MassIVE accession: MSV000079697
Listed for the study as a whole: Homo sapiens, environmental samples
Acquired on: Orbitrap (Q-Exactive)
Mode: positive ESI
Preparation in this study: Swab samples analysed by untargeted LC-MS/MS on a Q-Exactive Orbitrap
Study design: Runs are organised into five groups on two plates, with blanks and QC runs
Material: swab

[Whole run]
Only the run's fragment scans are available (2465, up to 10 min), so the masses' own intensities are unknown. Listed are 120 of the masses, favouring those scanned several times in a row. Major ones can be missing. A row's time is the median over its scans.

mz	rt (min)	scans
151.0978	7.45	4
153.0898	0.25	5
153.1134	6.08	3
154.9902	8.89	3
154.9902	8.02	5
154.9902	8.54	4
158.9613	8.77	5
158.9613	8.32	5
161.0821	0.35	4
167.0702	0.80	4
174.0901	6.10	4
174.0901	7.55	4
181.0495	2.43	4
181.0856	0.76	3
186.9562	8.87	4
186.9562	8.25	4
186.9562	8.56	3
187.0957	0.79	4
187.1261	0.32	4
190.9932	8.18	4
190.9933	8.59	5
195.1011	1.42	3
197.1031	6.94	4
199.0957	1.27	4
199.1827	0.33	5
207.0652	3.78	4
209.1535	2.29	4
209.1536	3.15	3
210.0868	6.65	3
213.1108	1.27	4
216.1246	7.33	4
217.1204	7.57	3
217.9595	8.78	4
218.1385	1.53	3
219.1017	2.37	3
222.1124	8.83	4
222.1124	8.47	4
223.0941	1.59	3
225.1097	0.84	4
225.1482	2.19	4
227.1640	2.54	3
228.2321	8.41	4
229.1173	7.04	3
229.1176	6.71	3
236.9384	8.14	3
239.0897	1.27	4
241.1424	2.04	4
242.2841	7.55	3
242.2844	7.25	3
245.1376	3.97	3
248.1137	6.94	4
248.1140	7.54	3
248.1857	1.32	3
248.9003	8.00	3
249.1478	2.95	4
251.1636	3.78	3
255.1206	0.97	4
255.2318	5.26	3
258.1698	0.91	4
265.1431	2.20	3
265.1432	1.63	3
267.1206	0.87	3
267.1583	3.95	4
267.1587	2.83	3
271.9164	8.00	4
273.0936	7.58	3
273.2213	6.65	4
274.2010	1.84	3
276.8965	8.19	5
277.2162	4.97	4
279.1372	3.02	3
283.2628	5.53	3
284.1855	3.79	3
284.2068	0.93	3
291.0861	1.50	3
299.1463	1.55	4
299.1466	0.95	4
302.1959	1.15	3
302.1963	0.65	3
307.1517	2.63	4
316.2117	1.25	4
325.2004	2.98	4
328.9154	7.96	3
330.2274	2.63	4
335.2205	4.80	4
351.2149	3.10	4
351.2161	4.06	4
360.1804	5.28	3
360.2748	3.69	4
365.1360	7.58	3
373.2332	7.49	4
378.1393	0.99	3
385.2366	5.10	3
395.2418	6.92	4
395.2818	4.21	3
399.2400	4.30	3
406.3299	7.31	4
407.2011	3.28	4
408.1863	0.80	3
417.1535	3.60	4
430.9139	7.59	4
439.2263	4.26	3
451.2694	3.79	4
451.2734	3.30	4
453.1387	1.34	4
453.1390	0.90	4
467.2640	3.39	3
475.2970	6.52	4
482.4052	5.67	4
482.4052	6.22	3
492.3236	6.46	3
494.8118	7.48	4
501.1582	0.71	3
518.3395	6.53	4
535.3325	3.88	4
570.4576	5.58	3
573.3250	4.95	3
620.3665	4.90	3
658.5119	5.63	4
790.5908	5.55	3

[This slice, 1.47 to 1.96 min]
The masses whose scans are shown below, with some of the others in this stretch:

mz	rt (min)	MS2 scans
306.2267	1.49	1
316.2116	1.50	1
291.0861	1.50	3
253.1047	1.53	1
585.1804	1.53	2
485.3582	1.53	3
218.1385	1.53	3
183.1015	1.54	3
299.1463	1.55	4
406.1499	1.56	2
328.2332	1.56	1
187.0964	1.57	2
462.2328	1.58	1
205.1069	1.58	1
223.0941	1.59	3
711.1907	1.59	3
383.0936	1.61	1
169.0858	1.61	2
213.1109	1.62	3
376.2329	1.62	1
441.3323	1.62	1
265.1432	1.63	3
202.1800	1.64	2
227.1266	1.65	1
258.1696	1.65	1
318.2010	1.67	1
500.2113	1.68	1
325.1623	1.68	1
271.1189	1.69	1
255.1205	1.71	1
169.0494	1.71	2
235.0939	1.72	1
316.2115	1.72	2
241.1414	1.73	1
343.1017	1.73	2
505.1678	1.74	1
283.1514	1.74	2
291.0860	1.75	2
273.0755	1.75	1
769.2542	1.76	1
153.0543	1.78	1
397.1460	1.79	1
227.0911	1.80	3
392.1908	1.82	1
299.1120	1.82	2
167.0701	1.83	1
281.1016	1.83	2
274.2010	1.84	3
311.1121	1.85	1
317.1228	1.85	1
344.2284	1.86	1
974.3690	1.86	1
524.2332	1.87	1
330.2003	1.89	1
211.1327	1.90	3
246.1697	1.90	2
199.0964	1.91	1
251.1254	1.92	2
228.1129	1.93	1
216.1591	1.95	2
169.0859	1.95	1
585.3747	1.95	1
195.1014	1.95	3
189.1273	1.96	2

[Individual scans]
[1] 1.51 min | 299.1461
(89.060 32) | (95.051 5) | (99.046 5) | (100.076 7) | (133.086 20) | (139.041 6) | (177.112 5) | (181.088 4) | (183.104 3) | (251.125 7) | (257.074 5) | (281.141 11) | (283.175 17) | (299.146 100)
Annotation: Likely formula C13H24O6 ([M+Na]+, ion C13H24NaO6+). A better scan would help confirm this. (p = 0.87).
Peaks: 299.146 precursor; 251.125 C12H20NaO4+; 177.112 C8H17O4+; 89.060 C4H9O2+

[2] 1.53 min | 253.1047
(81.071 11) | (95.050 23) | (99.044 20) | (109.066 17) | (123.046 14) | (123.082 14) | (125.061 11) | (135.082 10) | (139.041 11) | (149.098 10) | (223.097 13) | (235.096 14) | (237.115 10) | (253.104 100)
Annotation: Best ion formula, uncertain: C11H18NaO5+.

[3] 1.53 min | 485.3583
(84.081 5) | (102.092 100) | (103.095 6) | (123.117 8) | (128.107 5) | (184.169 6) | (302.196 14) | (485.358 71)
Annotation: [M+H]+ of C26H48N2O6, probably CC1(C)CC(OC(=O)CCC(=O)OC2CC(C)(C)N(CCO)C(C)(C)C2)CC(C)(C)N1CCO. (p = 0.72). Class: Piperidines.
Peaks: 485.358 precursor; 302.196 C15H28NO5+ (piece *OC(=O)CCC(=O)OC1CC(C)(C)N(CCO)C(C)(C)C1); 184.169 C11H22NO+ (piece *C1CC(C)(C)N(CCO)C(C)(C)C1); 128.107 C7H14NO+; 123.117 C9H15+; 102.092 C5H12NO+; 84.081 C5H10N+ tetrahydropyridinium (piperidine type)
Ranked candidates for C26H48N2O6 [M+H]+: CC1(C)CC(OC(=O)CCC(=O)OC2CC(C)(C)N(CCO)C(C)(C)C2)CC(C)(C)N1CCO: 0.72; CCON1C(C)(C)CC(OC(=O)CCC(=O)OC2CC(C)(C)N(OCC)C(C)(C)C2)CC1(C)C: 0.04; not listed: 0.24

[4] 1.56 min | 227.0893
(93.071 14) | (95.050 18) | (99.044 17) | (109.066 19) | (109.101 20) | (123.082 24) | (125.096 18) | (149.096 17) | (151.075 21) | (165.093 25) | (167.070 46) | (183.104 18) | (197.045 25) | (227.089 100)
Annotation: The ion is C9H16NaO5+. Another ion of the same compound would help confirm this.

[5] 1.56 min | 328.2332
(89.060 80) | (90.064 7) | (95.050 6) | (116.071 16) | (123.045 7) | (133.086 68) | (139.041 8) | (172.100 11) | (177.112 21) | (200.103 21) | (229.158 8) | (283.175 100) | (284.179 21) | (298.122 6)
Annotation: Likely formula C14H30O7 ([M+NH4]+, ion C14H34NO7+). (p = 0.82). Class: Organooxygen compounds. A better scan would help confirm this.
Peaks: 283.175 C12H27O7+; 177.112 C8H17O4+; 89.060 C4H9O2+
Ranked candidates for C14H30O7 [M+NH4]+: CCOCCOCCOCCOCCOCCOCCO: 0.31; CCC(O)COCCOCCOCCOCCOCCO: 0.03; not listed: 0.66

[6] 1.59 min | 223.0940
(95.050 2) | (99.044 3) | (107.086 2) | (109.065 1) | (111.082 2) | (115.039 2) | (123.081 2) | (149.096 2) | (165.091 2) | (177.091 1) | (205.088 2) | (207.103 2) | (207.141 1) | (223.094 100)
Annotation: Best ion formula, uncertain: C10H16NaO4+.

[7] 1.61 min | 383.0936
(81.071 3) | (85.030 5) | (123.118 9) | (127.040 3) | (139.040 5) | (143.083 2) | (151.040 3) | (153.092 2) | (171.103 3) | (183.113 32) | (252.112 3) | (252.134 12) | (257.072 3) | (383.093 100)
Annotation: Best ion formula, uncertain: C15H20NaO10+. A better scan would help confirm this.

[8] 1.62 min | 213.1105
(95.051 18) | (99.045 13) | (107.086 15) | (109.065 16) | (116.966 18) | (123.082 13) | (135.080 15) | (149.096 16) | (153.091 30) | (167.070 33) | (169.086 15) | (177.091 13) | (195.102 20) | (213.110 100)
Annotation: Best ion formula, uncertain: C9H18NaO4+. This spectrum alone may not be enough to confirm it.

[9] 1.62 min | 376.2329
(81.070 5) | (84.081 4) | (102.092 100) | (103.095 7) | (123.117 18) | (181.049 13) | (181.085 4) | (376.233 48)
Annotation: Formula candidates: C18H34NO7+ 0.80. Assuming C18H34NO7+: peaks explained: 181.049 C9H9O4+, 123.117 C9H15+, 81.070 C6H9+. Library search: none.

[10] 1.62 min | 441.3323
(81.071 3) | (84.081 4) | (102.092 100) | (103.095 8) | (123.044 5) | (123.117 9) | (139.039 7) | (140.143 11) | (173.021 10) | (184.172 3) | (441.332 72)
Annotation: Likely formula C24H44N2O5 ([M+H]+, ion C24H45N2O5+). (p = 0.89). Class: Piperidines.
Peaks: 441.332 precursor; 140.143 C9H18N+; 139.039 C7H7O3+; 123.117 C9H15+; 123.044 C7H7O2+; 102.092 C5H12NO+; 84.081 C5H10N+
Ranked candidates for C24H44N2O5 [M+H]+: CC1(C)CC(OC(=O)CCC(=O)OC2CC(C)(C)N(CCO)C(C)(C)C2)CC(C)(C)N1 (in silico): 0.16; not listed: 0.84

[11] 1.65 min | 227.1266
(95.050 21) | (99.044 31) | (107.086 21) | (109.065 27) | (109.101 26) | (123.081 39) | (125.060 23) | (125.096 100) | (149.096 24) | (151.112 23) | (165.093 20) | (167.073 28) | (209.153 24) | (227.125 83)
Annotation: Formula candidates: C12H19O4+ 0.70. Assuming C12H19O4+: assigned ions: 151.112 C10H15O+, 125.060 C7H9O2+, 109.101 C8H13+, 109.065 C7H9O+, 107.086 C8H11+, 99.044 C5H7O2+, 95.050 C6H7O+. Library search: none.

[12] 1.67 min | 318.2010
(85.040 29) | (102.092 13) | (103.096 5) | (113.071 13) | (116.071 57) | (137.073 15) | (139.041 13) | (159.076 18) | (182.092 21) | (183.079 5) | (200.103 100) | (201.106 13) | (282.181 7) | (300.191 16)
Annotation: Best ion formula, uncertain: C14H28N3O5+. (p = 0.61).
Peaks: 300.191 C14H26N3O4+; 282.181 C14H24N3O3+; 200.103 C8H14N3O3+; 159.076 C6H11N2O3+; 116.071 C5H10NO2+; 113.071 C5H9N2O+; 102.092 C5H12NO+; 85.040 C3H5N2O+

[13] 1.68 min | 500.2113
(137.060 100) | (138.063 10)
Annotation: Likely formula C23H30O11 ([M+NH4]+, ion C23H34NO11+). (p = 0.99).
Peaks: 137.060 C8H9O2+
Ranked candidates for C23H30O11 [M+NH4]+: Hovetrichoside A, COc1cc(C(CO)C(OC2OC(CO)C(O)C(O)C2O)c2ccc(O)c(OC)c2)ccc1O: 0.12; COc1cc(C(CO)C(O)c2ccc(OC3OC(CO)C(O)C(O)C3O)c(OC)c2)ccc1O: 0.11; not listed: 0.77

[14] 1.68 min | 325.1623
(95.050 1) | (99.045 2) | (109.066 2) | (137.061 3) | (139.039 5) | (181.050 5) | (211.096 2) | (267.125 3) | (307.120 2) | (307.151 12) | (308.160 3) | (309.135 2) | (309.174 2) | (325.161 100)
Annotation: Likely formula C15H26O6 ([M+Na]+, ion C15H26NaO6+).

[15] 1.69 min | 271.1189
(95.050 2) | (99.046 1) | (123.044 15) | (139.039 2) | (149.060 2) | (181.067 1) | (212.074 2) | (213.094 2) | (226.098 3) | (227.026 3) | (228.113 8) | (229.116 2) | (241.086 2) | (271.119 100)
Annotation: Losses from the precursor: HNCO to 228.113, CH3NO to 226.098. Formula candidates: C14H15N4O2+ 0.91. If right, neutral C14H14N4O2, [M+H]+. Assuming C14H15N4O2+: fragments: 228.113 C13H14N3O+, 226.098 C13H12N3O+, 149.060 C9H9O2+, 123.044 C7H7O2+, 95.050 C6H7O+. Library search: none.

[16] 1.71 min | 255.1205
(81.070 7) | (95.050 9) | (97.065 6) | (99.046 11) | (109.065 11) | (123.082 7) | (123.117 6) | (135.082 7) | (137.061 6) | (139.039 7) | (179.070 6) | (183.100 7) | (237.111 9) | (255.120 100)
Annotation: Best ion formula, uncertain: C11H20NaO5+. Another ion of the same compound would help confirm this.

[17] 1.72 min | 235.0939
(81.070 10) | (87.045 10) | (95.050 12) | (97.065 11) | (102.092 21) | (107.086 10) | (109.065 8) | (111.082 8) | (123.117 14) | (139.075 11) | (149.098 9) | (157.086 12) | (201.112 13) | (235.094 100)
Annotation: The ion is C11H16NaO4+. A better scan would help confirm this.

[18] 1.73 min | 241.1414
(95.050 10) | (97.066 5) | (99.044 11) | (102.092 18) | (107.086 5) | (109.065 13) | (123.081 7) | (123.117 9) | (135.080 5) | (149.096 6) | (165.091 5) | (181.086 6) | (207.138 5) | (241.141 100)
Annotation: Best ion formula, uncertain: C11H22NaO4+. A better scan would help confirm this. (p = 0.80).
Peaks: 241.141 precursor; 123.117 C9H15+; 109.065 C7H9O+; 107.086 C8H11+; 99.044 C5H7O2+; 95.050 C6H7O+

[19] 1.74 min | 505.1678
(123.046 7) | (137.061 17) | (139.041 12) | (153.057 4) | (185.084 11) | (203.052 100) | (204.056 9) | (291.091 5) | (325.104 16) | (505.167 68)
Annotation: Comes out with scan 13, and together they fit one molecule, C23H30O11, as [M+NH4]+ there and [M+Na]+ here. [M+Na]+ of C23H30O11; a weak lead is Hovetrichoside A, COc1cc(C(CO)C(OC2OC(CO)C(O)C(O)C2O)c2ccc(O)c(OC)c2)ccc1O or something close to it. (p = 0.62). Class: Stilbenes.
Peaks: 505.167 precursor; 325.104 C17H18NaO5+; 291.091 C8H19O11+; 203.052 C6H12NaO6+

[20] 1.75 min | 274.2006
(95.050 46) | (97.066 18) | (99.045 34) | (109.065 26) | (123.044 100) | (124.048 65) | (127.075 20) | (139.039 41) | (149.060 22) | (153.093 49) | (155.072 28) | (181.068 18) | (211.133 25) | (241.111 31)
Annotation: Best ion formula, uncertain: C14H28NO4+. A better scan would help confirm this.

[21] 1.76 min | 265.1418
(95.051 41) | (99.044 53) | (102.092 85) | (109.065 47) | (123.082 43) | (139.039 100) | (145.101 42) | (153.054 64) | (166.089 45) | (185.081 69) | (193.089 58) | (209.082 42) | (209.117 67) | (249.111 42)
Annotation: By mass alone: 145.101 C11H13+, 139.039 C7H7O3+, 109.065 C7H9O+, 102.092 C5H12NO+, 99.044 C5H7O2+. No formula scored well. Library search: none.

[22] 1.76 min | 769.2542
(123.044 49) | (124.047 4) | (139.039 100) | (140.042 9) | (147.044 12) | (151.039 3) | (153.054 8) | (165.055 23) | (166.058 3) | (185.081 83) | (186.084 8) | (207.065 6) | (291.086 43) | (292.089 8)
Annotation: Best ion formula, uncertain: C35H45O19+. (p = 0.67).
Peaks: 291.086 C15H15O6+; 207.065 C11H11O4+; 185.081 C9H13O4+; 165.055 C9H9O3+; 153.054 C8H9O3+; 147.044 C9H7O2+; 139.039 C7H7O3+; 123.044 C7H7O2+

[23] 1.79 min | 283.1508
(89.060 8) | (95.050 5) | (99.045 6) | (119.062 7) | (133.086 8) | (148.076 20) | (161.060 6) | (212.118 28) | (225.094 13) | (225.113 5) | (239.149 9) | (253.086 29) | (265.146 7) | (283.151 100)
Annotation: Best ion formula, uncertain: C13H24NaO5+. A better scan would help confirm this.

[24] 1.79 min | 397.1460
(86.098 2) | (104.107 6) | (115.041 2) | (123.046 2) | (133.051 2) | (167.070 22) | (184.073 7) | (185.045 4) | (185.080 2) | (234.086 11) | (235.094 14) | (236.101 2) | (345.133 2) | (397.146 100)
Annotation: Losses from the precursor: C6H10O5 to 235.094. By mass alone: 104.107 C5H14NO+. No formula scored well. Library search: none.

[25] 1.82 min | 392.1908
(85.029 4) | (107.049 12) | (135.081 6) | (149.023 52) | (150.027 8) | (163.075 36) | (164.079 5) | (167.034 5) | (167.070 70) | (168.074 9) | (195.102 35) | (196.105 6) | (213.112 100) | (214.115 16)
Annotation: [M+NH4]+ of C17H26O9; a weak lead is Dihydrosyringin, COc1cc(CCCO)cc(OC)c1OC1OC(CO)C(O)C(O)C1O or something close to it. (p = 0.62). Class: Organooxygen compounds.
Peaks: 213.112 C11H17O4+; 195.102 C11H15O3+; 167.070 C9H11O3+; 167.034 C8H7O4+; 163.075 C10H11O2+; 149.023 C8H5O3+; 107.049 C7H7O+; 85.029 C4H5O2+

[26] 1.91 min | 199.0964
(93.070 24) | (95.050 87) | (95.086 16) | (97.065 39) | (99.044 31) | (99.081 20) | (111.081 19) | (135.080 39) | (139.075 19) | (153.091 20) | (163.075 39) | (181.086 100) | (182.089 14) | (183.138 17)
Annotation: Likely formula C10H14O4 ([M+H]+, ion C10H15O4+). (p = 0.84).
Peaks: 181.086 C10H13O3+; 163.075 C10H11O2+; 153.091 C9H13O2+; 139.075 C8H11O2+; 111.081 C7H11O+; 99.081 C6H11O+; 99.044 C5H7O2+; 97.065 C6H9O+; 95.086 C7H11+; 95.050 C6H7O+; 93.070 C7H9+

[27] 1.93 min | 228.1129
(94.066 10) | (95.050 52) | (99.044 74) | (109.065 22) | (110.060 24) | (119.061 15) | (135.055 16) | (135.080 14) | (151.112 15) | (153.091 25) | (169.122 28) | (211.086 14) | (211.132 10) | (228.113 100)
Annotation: Likely formula C13H13N3O ([M+H]+, ion C13H14N3O+). (p = 0.77).
Peaks: 228.113 precursor; 211.086 C13H11N2O+; 135.055 C7H7N2O+; 119.061 C7H7N2+; 110.060 C6H8NO+; 109.065 C7H9O+; 95.050 C6H7O+; 94.066 C6H8N+

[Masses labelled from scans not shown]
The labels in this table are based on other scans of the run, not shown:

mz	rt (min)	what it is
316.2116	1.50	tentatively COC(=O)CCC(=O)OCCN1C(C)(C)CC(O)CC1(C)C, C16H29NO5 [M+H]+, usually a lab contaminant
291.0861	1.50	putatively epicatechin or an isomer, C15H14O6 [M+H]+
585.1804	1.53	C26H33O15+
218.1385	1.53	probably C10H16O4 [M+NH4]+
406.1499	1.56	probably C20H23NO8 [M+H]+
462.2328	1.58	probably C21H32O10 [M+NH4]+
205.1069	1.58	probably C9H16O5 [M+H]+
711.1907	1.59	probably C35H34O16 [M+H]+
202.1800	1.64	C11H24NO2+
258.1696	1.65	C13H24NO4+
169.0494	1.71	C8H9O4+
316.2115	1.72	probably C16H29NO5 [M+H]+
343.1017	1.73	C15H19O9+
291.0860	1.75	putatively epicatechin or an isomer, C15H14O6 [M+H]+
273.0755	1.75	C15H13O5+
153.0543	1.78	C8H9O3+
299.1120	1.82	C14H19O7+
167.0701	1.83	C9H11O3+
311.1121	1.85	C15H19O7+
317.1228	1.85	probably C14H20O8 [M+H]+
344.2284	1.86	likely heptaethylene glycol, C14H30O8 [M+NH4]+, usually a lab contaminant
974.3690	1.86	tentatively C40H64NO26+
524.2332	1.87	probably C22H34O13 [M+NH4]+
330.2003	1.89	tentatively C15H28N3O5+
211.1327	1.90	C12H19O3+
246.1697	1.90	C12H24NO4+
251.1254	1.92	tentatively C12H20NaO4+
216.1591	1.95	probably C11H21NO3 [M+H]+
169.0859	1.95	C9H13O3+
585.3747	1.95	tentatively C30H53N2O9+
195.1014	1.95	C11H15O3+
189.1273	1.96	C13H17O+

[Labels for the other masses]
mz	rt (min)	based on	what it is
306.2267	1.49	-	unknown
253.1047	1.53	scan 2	tentatively C11H18NaO5+
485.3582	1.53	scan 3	likely CC1(C)CC(OC(=O)CCC(=O)OC2CC(C)(C)N(CCO)C(C)(C)C2)CC(C)(C)N1CCO, C26H48N2O6 [M+H]+, usually a lab contaminant
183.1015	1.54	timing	probably [M+H-H2O]+ of the molecule that gives 218.1385 (C10H16O4)
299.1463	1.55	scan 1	probably C13H24O6 [M+Na]+
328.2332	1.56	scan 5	probably C14H30O7 [M+NH4]+
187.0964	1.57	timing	probably [M+H-H2O]+ of the molecule that gives 205.1069 (C9H16O5)
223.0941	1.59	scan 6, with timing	probably [M+Na]+ of the molecule that gives 218.1385 (C10H16O4)
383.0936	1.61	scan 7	tentatively C15H20NaO10+
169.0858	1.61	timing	probably [M+H-2H2O]+ of the molecule that gives 205.1069 (C9H16O5)
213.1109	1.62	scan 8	tentatively C9H18NaO4+
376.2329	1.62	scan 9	unknown
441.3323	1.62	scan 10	probably C24H44N2O5 [M+H]+
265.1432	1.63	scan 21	unknown
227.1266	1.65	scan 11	unknown
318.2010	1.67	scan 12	tentatively C14H28N3O5+
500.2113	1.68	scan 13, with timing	probably [M+NH4]+ of the molecule that gives 505.1678 (tentatively Hovetrichoside A or an isomer)
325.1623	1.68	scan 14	probably C15H26O6 [M+Na]+
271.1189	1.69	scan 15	unknown
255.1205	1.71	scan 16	tentatively C11H20NaO5+
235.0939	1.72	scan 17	probably C11H16NaO4+
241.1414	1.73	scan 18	tentatively C11H22NaO4+
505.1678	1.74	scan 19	tentatively Hovetrichoside A or an isomer, C23H30O11 [M+Na]+
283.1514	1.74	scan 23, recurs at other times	tentatively C13H24NaO5+ (perhaps background, or a peak's tail)
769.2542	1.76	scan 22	tentatively C35H45O19+
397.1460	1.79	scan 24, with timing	probably [M+Na]+ of the molecule that gives 392.1908 (tentatively Dihydrosyringin or an isomer)
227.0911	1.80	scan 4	probably C9H16NaO5+
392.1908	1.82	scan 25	tentatively Dihydrosyringin or an isomer, C17H26O9 [M+NH4]+
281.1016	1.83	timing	probably [M+H-2H2O]+ of the molecule that gives 317.1228 (C14H20O8)
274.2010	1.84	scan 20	tentatively C14H28NO4+
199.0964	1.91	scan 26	probably C10H14O4 [M+H]+
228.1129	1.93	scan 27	probably C13H13N3O [M+H]+

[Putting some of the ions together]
- At 1.53 min, 3 masses probably come from one molecule, C10H16O4: 218.1385 [M+NH4]+, 223.0941 [M+Na]+ and 183.1015 [M+H-H2O]+.
- At 1.58 min, 3 masses probably come from one molecule, C9H16O5: 205.1069 [M+H]+, 187.0964 [M+H-H2O]+ and 169.0858 [M+H-2H2O]+.
- At 1.74 min, 2 masses probably come from one molecule, tentatively Hovetrichoside A or an isomer (C23H30O11): 505.1678 [M+Na]+ and 500.2113 [M+NH4]+.
- At 1.82 min, 2 masses probably come from one molecule, tentatively Dihydrosyringin or an isomer (C17H26O9): 392.1908 [M+NH4]+ and 397.1460 [M+Na]+.
- At 1.85 min, 2 masses probably come from one molecule, C14H20O8: 317.1228 [M+H]+ and 281.1016 [M+H-2H2O]+.